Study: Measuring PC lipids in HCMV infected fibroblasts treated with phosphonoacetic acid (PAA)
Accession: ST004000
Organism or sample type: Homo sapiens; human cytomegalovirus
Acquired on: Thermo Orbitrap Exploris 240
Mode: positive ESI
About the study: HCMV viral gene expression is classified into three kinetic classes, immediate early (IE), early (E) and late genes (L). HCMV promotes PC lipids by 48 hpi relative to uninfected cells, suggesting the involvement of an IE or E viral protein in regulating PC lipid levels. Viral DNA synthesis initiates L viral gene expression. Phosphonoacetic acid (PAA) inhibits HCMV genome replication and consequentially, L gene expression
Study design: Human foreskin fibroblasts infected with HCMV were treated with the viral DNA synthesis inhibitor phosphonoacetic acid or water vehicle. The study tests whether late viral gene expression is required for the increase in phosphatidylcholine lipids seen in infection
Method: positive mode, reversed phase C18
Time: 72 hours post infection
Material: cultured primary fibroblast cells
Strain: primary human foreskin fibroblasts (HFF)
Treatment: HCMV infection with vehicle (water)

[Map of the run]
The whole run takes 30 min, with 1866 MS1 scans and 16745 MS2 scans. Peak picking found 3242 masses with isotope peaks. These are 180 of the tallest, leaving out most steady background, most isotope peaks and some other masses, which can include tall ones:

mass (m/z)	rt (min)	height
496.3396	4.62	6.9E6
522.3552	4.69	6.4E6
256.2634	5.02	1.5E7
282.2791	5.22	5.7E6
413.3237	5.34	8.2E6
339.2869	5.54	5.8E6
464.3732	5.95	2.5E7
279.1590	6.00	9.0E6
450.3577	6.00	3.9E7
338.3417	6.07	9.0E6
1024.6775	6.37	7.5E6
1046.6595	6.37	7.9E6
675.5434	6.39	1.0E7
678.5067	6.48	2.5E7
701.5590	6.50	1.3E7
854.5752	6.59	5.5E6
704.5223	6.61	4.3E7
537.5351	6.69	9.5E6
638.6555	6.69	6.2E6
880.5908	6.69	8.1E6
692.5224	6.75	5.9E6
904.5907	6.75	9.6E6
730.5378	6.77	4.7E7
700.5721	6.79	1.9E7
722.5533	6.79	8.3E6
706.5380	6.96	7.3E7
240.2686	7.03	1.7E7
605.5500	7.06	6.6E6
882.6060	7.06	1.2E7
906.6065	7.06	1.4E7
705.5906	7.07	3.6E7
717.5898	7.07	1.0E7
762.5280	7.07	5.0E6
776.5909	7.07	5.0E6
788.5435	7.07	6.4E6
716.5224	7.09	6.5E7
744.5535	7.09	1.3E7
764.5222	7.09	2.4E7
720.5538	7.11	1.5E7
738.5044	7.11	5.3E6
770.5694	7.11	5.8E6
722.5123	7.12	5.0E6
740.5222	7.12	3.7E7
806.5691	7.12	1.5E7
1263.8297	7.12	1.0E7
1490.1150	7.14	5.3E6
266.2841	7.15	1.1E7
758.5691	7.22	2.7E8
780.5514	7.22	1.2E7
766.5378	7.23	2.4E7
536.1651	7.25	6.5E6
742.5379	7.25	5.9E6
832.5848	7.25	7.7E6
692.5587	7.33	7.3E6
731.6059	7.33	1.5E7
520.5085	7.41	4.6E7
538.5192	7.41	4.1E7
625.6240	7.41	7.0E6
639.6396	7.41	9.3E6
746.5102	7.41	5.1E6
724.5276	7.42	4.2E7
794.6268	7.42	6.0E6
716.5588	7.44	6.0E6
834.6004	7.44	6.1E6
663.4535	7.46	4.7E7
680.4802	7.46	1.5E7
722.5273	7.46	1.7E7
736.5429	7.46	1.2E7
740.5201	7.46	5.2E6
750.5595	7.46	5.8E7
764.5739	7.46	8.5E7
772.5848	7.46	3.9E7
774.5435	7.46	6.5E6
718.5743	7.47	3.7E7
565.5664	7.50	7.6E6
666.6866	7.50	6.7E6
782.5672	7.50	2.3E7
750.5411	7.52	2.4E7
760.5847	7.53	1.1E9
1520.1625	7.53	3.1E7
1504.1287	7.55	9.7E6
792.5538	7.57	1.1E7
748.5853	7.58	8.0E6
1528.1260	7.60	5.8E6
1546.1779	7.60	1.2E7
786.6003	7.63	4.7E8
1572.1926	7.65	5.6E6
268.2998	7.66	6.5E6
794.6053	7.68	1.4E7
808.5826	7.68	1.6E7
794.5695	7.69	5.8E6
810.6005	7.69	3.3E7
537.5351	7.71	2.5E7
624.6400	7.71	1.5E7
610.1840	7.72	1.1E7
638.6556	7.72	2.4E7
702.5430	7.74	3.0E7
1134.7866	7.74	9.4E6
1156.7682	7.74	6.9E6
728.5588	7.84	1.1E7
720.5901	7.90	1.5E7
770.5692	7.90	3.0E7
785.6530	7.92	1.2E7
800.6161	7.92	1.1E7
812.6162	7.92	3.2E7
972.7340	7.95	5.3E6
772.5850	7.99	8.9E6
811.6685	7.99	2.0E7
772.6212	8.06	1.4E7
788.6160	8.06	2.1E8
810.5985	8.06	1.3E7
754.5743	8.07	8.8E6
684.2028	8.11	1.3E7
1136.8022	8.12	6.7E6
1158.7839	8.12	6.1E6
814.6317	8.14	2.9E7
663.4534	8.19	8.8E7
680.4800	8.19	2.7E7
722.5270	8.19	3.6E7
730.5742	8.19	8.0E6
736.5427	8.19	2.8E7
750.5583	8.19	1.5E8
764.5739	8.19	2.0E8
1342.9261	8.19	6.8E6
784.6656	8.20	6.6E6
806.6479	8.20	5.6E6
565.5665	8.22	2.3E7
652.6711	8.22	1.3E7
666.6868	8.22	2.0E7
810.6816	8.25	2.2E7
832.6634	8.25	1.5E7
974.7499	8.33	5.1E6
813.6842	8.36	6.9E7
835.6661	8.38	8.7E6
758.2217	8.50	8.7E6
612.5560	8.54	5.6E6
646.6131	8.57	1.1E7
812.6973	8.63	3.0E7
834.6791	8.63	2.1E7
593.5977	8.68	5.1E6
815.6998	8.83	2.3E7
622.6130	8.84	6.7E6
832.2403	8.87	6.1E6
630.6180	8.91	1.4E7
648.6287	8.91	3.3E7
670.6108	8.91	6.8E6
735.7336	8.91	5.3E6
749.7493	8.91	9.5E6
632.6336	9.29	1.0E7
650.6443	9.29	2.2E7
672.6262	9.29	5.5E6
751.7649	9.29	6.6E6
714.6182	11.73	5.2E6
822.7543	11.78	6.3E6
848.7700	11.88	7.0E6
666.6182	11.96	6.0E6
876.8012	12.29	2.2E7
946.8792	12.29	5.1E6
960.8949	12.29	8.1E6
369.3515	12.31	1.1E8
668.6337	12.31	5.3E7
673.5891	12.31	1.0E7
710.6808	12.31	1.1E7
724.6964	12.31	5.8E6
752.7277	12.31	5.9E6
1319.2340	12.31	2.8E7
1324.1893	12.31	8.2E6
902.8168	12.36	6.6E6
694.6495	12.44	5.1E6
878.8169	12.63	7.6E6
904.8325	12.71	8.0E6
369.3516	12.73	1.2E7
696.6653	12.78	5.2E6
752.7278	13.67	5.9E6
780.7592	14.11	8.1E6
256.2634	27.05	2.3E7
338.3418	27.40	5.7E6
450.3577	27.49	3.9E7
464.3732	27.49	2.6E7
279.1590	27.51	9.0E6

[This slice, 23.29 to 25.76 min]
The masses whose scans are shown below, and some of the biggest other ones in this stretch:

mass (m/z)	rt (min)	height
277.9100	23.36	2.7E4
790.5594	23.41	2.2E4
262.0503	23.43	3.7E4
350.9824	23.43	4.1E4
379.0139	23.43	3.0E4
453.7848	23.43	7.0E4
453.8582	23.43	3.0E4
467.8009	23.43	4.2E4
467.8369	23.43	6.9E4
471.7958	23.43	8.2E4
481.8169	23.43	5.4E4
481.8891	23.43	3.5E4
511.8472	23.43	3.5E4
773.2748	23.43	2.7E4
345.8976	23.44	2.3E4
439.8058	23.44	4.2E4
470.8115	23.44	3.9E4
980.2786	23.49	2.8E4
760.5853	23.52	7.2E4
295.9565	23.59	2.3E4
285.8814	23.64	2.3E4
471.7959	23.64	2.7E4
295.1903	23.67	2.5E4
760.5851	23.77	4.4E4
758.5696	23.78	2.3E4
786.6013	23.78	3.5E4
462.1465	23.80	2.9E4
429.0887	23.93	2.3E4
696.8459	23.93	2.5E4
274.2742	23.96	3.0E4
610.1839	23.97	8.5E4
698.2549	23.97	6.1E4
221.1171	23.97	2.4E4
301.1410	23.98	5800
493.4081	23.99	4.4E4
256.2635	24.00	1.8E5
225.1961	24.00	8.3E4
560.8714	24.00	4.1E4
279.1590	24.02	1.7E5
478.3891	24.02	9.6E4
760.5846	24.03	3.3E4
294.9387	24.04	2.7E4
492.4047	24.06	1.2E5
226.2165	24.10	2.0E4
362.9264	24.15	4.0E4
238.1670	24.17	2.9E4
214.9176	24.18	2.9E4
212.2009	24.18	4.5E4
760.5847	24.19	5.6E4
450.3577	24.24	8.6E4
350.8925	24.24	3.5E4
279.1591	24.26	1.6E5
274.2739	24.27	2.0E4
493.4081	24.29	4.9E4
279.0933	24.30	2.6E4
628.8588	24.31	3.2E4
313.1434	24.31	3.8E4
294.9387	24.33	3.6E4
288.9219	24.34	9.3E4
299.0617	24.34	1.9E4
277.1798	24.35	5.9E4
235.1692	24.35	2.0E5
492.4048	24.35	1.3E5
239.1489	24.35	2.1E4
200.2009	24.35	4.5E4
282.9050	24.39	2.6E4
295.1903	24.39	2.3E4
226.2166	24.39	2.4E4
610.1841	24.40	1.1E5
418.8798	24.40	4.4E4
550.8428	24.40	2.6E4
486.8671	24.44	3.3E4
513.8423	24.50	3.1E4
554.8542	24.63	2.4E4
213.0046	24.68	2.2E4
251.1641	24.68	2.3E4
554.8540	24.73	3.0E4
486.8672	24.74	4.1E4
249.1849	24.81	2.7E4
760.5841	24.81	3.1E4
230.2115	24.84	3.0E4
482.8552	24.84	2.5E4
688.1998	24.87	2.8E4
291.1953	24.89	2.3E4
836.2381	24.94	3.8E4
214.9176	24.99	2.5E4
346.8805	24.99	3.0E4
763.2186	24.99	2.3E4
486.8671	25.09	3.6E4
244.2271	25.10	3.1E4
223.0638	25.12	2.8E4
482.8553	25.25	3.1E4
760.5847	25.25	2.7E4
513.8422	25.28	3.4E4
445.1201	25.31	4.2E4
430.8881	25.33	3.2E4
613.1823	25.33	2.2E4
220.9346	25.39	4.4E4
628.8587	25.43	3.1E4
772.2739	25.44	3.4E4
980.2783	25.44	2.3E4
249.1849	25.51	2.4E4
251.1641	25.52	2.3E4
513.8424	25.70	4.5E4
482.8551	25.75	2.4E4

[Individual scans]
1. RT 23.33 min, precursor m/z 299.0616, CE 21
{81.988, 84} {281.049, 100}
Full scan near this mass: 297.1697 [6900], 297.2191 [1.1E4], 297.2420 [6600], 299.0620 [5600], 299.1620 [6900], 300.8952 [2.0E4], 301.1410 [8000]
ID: Ion formula probably C20H12OP+. Possibly formed in the source. The spectrum may be mixed.

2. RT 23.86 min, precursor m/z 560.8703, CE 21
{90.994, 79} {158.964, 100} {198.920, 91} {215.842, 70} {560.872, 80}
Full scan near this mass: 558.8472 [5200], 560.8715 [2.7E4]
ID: Likely inorganic or metal-containing ion.

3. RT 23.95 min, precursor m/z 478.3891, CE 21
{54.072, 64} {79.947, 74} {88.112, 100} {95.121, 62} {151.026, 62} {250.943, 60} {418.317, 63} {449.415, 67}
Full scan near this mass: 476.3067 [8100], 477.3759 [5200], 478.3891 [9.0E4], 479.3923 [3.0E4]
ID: Ion formula probably C29H52NO4+. Some main peaks are unassigned, so the spectrum may be mixed.

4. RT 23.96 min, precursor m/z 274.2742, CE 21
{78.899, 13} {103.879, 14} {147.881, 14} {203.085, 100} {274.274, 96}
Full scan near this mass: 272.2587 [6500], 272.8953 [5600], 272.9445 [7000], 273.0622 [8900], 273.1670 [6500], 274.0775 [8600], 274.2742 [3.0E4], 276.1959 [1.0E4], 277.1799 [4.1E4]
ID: Ion formula probably C16H36NO2+. Some main peaks are unassigned, so the spectrum may be mixed.

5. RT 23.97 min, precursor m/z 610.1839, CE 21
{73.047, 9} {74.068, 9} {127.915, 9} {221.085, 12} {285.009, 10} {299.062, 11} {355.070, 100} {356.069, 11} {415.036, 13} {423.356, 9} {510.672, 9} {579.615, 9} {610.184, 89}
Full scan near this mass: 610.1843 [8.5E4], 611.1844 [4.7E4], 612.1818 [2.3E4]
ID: Likely siloxane background ion. A better scan would help confirm this.

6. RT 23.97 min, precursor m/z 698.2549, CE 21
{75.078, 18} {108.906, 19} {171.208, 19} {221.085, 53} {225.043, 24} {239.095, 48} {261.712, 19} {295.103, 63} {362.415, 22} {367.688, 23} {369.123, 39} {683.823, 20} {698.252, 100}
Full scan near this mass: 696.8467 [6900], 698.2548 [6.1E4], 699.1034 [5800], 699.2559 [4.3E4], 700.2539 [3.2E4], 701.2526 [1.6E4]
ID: Likely siloxane background ion. A better scan would help confirm this.

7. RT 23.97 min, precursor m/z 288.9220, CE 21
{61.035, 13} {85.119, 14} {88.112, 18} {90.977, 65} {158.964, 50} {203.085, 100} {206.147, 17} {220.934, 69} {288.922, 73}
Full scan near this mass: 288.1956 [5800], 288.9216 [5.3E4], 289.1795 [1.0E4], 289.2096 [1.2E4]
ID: Likely inorganic or metal-containing ion.

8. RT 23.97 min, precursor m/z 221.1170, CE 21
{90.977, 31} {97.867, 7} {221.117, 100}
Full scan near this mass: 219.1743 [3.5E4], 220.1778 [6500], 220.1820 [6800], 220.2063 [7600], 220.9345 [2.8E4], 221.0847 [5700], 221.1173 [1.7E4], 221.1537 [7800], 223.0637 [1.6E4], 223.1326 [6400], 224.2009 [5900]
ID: Ion formula probably C13H17O3+. Possibly formed in the source. The spectrum may be mixed.

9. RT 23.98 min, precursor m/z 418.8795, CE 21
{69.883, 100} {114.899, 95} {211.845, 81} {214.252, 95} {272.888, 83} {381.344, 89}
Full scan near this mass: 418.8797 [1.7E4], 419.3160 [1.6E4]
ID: Likely inorganic or metal-containing ion.

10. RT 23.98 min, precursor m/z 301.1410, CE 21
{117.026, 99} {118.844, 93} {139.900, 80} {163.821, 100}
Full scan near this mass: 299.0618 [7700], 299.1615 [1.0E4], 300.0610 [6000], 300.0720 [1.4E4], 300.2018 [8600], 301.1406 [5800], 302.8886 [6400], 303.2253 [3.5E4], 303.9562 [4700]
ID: Ion formula probably C16H22NaO4+. This ion alone may not settle the call. Some main peaks are unassigned, so the spectrum may be mixed.

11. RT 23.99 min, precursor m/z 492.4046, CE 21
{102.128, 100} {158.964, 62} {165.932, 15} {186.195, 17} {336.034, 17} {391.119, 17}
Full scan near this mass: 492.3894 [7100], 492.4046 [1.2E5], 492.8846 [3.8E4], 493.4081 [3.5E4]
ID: Ion formula probably C30H54NO4+.

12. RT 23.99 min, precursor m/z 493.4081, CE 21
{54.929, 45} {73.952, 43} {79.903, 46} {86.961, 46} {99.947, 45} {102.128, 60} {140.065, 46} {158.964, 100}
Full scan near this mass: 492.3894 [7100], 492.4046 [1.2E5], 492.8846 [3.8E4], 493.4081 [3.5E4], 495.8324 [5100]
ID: Ion formula probably C30H54NO4+. The selected precursor is its M+1 isotope peak. The spectrum may be mixed.

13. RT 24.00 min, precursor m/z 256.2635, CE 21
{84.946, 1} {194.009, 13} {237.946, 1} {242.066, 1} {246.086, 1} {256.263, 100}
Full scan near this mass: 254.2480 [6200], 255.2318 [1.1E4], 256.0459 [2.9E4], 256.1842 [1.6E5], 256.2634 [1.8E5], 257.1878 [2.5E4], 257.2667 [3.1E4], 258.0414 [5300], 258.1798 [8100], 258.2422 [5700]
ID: Ion formula probably C16H34NO+. The spectrum may be mixed.

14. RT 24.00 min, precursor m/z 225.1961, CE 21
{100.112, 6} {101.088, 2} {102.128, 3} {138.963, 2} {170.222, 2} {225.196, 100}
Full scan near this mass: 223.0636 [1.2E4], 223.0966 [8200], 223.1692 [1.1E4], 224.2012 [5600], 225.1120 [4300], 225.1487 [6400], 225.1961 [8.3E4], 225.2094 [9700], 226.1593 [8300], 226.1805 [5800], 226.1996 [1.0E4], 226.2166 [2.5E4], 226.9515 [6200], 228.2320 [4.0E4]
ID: Assigned ions: 102.128 C6H16N+, 100.112 C6H14N+. Likely formula C13H24N2O ([M+H]+, ion C13H25N2O+).
Possible structures for C13H24N2O [M+H]+ (probability):
  Dicyclohexylurea, O=C(NC1CCCCC1)NC1CCCCC1 41%
  something else 59%

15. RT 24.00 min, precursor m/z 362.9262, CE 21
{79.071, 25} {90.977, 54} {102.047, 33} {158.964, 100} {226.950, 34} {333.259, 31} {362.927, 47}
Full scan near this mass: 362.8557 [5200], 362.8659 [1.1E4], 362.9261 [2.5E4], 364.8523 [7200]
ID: Likely salt cluster ion.

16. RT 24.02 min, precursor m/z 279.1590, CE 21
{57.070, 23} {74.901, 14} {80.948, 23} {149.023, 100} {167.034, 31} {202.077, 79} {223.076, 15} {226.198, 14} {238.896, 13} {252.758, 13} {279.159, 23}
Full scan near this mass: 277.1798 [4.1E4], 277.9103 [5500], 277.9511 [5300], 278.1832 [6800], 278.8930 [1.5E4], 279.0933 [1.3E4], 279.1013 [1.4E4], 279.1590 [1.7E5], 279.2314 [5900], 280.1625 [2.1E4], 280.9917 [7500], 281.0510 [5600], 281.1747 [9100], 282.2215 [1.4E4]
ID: Assigned ions: 167.034 C8H7O4+, 149.023 C8H5O3+, 57.070 C4H9+. Likely formula C16H22O4 ([M+H]+, ion C16H23O4+).

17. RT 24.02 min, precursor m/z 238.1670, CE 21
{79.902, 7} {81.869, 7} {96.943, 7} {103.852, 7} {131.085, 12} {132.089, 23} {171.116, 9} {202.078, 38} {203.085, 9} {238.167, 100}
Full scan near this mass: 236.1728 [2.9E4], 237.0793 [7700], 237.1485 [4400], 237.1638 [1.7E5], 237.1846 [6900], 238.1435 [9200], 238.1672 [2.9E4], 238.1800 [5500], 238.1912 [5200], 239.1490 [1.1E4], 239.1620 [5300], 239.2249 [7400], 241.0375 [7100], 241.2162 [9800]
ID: Ion formula C18H21+; adduct and structure open. The selected precursor is its M+1 isotope peak.

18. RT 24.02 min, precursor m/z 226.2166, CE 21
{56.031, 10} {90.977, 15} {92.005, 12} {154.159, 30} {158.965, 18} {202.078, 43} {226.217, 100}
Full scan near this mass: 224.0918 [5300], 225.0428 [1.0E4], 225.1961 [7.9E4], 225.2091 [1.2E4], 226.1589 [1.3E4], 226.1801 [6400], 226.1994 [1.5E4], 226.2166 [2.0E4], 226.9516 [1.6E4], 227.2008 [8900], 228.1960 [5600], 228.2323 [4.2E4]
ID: Ion formula probably C14H28NO+. A better scan would help confirm this. The spectrum may be mixed.

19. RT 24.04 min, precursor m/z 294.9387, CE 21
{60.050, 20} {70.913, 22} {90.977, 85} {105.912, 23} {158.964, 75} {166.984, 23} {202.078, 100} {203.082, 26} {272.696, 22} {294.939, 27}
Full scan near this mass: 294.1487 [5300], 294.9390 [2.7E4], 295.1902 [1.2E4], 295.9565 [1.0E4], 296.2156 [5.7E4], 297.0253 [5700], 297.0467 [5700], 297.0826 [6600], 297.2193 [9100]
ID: Likely salt cluster ion.

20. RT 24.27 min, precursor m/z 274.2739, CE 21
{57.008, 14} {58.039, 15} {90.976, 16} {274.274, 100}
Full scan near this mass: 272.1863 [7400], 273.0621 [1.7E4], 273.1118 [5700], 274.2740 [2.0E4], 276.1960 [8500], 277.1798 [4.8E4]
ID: Ion formula probably C16H36NO2+.

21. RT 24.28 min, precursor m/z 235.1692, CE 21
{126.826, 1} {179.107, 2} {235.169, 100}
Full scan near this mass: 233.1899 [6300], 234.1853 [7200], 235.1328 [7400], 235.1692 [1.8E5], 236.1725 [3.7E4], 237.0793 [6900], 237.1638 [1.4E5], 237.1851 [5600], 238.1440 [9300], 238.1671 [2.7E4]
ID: Mass differences fit C4H8 to 179.107. Ion formula C15H23O2+; adduct and structure open. A better scan would help confirm this.

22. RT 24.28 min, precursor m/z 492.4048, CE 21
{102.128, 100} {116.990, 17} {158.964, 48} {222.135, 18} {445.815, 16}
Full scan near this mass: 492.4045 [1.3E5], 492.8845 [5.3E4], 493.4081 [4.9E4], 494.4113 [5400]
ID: [M+H]+ of C30H53NO4; a weak lead is CCCCCCNC(=O)CCC(C)C1CCC2C3C(O)CC4CC(O)CCC4(C)C3CC(O)C12C or something close to it. A better scan would help confirm this.
Possible structures for C30H53NO4 [M+H]+ (probability):
  CCCCCCNC(=O)CCC(C)C1CCC2C3C(O)CC4CC(O)CCC4(C)C3CC(O)C12C 36%
  CCCCCCNC(=O)CCC(C)C1CCC2C3C(O)C(O)C4CC(O)CCC4(C)C3CCC12C (in silico) 5%
  something else 59%

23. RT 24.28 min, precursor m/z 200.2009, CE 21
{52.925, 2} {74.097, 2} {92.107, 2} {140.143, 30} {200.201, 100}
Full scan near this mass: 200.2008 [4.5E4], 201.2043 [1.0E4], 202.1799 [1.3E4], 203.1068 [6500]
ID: Assigned product ions: 140.143 C9H18N+, 74.097 C4H12N+. Likely formula C12H25NO ([M+H]+, ion C12H26NO+).

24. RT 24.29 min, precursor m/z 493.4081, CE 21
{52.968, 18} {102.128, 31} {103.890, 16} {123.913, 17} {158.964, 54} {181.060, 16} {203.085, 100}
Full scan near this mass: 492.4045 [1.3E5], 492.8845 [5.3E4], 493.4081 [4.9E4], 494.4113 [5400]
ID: Ion formula probably C30H54NO4+. The selected precursor is its M+1 isotope peak. The spectrum may be mixed.

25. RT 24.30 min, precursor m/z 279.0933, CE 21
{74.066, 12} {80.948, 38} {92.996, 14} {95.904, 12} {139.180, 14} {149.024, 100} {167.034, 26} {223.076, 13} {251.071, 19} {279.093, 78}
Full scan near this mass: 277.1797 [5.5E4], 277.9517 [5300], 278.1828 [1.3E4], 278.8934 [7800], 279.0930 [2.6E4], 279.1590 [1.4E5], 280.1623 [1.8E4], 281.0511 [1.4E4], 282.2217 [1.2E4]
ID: Ion formula probably C18H16OP+. A better scan would help confirm this. Some main peaks are unassigned, so the spectrum may be mixed. The spectrum may be mixed.

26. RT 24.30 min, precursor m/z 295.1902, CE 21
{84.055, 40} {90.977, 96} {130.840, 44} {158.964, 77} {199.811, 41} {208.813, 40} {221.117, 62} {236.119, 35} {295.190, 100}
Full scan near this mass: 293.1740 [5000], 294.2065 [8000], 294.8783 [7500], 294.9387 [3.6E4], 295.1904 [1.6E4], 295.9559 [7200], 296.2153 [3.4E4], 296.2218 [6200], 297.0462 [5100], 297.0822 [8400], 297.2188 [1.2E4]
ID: Ion formula probably C17H27O4+. This ion alone may not settle the call. Some main peaks are unassigned, so the spectrum may be mixed. The spectrum may be mixed.

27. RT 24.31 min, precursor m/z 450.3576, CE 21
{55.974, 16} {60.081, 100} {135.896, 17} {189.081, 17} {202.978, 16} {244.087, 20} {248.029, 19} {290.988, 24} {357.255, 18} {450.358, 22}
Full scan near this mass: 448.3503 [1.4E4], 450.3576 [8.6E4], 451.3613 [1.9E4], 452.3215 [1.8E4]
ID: Ion formula probably C27H48NO4+. A better scan would help confirm this.

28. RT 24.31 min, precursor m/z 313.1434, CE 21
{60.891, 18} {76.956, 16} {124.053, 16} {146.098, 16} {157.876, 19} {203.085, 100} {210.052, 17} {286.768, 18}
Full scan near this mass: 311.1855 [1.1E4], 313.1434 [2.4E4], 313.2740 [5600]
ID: Ion formula probably C19H21O4+.

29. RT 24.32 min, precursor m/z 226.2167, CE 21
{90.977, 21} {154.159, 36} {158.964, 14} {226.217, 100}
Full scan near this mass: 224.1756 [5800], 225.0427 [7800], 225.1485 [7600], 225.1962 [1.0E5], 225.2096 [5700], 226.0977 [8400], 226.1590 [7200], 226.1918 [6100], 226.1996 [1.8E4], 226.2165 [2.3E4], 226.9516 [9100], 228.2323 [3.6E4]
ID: Ion formula probably C14H28NO+. The spectrum may be mixed.

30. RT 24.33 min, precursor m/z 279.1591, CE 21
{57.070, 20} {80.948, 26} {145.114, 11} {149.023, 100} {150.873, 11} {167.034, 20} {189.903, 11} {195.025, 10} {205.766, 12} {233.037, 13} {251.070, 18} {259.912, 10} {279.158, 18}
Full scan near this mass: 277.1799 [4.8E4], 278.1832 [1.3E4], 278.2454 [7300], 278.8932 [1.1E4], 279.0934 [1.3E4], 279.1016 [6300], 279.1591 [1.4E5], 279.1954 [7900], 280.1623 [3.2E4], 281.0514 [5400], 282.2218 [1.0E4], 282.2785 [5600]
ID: Fragments: 167.034 C8H7O4+, 149.023 C8H5O3+, 57.070 C4H9+. Likely formula C16H22O4 ([M+H]+, ion C16H23O4+). Likely class: Benzene and substituted derivatives.
Possible structures for C16H22O4 [M+H]+ (probability):
  Octyl hydrogen phthalate, CCCCCCCCOC(=O)c1ccccc1C(=O)O 13%
  Diisobutyl phthalate, CC(C)COC(=O)c1ccccc1C(=O)OCC(C)C 5%
  O=C1CCC2(CC1)OOC1(O2)C2CC3CC(C2)CC1C3 3%
  something else 79%

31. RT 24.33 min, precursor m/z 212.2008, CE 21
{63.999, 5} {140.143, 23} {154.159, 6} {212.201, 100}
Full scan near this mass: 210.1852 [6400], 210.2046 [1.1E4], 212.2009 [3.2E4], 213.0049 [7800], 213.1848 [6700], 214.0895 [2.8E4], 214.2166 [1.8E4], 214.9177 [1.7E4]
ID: Fragment formulas: 154.159 C10H20N+, 140.143 C9H18N+. Likely formula C13H25NO ([M+H]+, ion C13H26NO+).

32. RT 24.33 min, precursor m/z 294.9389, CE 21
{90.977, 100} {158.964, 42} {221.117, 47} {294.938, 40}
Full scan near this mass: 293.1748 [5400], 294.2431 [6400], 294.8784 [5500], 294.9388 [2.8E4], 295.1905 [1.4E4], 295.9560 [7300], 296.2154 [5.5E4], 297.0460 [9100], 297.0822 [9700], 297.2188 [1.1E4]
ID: Likely salt cluster ion.

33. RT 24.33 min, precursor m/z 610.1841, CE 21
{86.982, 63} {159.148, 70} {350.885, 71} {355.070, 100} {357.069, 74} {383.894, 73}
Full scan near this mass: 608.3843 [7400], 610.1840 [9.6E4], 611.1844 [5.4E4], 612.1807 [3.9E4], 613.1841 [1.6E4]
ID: Likely siloxane background ion. A better scan would help confirm this.

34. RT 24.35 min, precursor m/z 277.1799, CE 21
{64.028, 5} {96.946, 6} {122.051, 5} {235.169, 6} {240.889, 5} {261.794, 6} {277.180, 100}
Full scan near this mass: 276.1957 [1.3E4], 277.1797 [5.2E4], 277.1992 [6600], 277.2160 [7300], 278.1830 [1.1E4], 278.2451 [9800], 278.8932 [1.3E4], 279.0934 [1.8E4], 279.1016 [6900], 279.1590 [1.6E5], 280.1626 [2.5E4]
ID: Mass differences fit C2H2O to 235.169. Ion formula probably C17H25O3+. A better scan would help confirm this.

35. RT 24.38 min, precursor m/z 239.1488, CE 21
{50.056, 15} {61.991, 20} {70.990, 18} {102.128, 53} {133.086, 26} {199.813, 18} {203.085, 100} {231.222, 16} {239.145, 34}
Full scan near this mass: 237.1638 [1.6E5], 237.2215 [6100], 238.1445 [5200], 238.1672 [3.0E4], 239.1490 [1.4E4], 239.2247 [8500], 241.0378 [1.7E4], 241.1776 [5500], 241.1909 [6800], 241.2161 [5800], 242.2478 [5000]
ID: No confident formula. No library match.

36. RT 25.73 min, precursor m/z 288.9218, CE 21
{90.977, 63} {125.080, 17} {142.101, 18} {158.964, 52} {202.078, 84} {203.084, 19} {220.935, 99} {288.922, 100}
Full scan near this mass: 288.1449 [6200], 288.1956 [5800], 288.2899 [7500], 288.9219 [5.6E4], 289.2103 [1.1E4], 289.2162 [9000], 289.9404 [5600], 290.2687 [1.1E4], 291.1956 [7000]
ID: Likely inorganic or metal-containing ion.

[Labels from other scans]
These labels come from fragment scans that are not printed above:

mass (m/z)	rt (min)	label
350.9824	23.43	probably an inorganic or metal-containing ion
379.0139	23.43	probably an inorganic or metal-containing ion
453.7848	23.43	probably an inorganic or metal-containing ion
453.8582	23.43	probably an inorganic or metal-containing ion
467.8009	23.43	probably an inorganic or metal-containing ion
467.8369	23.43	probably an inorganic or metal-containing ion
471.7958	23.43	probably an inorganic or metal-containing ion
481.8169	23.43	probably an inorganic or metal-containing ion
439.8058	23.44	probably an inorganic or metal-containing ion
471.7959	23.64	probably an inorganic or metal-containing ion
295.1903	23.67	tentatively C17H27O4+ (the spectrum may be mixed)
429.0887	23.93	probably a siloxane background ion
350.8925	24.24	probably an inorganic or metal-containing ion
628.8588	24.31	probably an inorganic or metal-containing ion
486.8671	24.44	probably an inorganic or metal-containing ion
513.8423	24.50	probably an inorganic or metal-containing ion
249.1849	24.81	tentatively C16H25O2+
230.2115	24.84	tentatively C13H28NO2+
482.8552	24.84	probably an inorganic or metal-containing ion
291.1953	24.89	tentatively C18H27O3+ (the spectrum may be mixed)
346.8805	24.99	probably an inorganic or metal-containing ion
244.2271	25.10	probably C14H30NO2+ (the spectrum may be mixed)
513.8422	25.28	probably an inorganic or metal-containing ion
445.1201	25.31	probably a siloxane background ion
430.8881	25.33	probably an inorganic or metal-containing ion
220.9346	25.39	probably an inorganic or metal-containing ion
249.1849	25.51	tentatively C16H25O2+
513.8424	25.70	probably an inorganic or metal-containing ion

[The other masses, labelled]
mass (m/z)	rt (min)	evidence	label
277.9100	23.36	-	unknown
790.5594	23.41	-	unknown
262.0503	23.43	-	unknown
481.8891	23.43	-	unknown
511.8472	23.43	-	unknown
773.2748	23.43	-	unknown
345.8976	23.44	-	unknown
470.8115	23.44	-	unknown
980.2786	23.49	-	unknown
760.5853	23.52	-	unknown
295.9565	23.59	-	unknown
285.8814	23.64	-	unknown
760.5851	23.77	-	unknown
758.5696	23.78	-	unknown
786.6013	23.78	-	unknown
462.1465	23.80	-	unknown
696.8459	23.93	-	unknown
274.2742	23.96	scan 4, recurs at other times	tentatively C16H36NO2+ (the spectrum may be mixed) (perhaps background, or a peak's tail)
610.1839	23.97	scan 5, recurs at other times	probably a siloxane background ion (perhaps background, or a peak's tail)
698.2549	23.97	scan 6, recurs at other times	probably a siloxane background ion (perhaps background, or a peak's tail)
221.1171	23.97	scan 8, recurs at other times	tentatively C13H17O3+ (the spectrum may be mixed) (perhaps background, or a peak's tail)
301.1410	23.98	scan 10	tentatively C16H22NaO4+ (the spectrum may be mixed)
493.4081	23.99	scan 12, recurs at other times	perhaps an isotope peak of C30H54NO4+ (perhaps background, or a peak's tail)
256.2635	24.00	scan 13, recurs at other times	tentatively C16H34NO+ (the spectrum may be mixed) (perhaps background, or a peak's tail)
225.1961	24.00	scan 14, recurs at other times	probably C13H24N2O [M+H]+ (perhaps background, or a peak's tail)
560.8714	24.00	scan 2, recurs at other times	probably an inorganic or metal-containing ion (perhaps background, or a peak's tail)
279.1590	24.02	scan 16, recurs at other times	probably C16H22O4 [M+H]+ (perhaps background, or a peak's tail)
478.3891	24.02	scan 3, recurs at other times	tentatively C29H52NO4+ (the spectrum may be mixed) (perhaps background, or a peak's tail)
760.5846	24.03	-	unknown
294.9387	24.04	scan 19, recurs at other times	probably a salt cluster ion (perhaps background, or a peak's tail)
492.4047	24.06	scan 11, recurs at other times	tentatively C30H54NO4+ (perhaps background, or a peak's tail)
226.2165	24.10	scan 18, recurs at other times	tentatively C14H28NO+ (the spectrum may be mixed) (perhaps background, or a peak's tail)
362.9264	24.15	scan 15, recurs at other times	probably a salt cluster ion (perhaps background, or a peak's tail)
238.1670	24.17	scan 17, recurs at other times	perhaps an isotope peak of C18H21+ (perhaps background, or a peak's tail)
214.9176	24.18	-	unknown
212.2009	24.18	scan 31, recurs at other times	probably C13H25NO [M+H]+ (perhaps background, or a peak's tail)
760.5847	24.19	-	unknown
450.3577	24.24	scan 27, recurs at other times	tentatively C27H48NO4+ (perhaps background, or a peak's tail)
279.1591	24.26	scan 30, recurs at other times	probably C16H22O4 [M+H]+ (perhaps background, or a peak's tail)
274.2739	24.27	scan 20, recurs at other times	tentatively C16H36NO2+ (perhaps background, or a peak's tail)
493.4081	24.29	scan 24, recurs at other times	perhaps an isotope peak of C30H54NO4+ (perhaps background, or a peak's tail)
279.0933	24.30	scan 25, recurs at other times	tentatively C18H16OP+ (the spectrum may be mixed) (perhaps background, or a peak's tail)
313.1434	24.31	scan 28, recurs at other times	tentatively C19H21O4+ (perhaps background, or a peak's tail)
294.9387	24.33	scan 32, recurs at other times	probably a salt cluster ion (perhaps background, or a peak's tail)
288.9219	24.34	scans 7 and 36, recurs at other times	probably an inorganic or metal-containing ion (perhaps background, or a peak's tail)
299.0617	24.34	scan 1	tentatively C20H12OP+ (the spectrum may be mixed)
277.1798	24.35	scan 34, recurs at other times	tentatively C17H25O3+ (perhaps background, or a peak's tail)
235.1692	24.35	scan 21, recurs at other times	probably C15H23O2+ (perhaps background, or a peak's tail)
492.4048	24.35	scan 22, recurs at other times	tentatively CCCCCCNC(=O)CCC(C)C1CCC2C3C(O)CC4CC(O)CCC4(C)C3CC(O)C12C or an isomer, C30H53NO4 [M+H]+ (perhaps background, or a peak's tail)
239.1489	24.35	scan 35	unknown
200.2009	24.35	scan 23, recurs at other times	probably C12H25NO [M+H]+ (perhaps background, or a peak's tail)
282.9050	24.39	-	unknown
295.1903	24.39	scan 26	tentatively C17H27O4+ (the spectrum may be mixed)
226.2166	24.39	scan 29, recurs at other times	tentatively C14H28NO+ (the spectrum may be mixed) (perhaps background, or a peak's tail)
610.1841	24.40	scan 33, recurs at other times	probably a siloxane background ion (perhaps background, or a peak's tail)
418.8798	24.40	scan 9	probably an inorganic or metal-containing ion
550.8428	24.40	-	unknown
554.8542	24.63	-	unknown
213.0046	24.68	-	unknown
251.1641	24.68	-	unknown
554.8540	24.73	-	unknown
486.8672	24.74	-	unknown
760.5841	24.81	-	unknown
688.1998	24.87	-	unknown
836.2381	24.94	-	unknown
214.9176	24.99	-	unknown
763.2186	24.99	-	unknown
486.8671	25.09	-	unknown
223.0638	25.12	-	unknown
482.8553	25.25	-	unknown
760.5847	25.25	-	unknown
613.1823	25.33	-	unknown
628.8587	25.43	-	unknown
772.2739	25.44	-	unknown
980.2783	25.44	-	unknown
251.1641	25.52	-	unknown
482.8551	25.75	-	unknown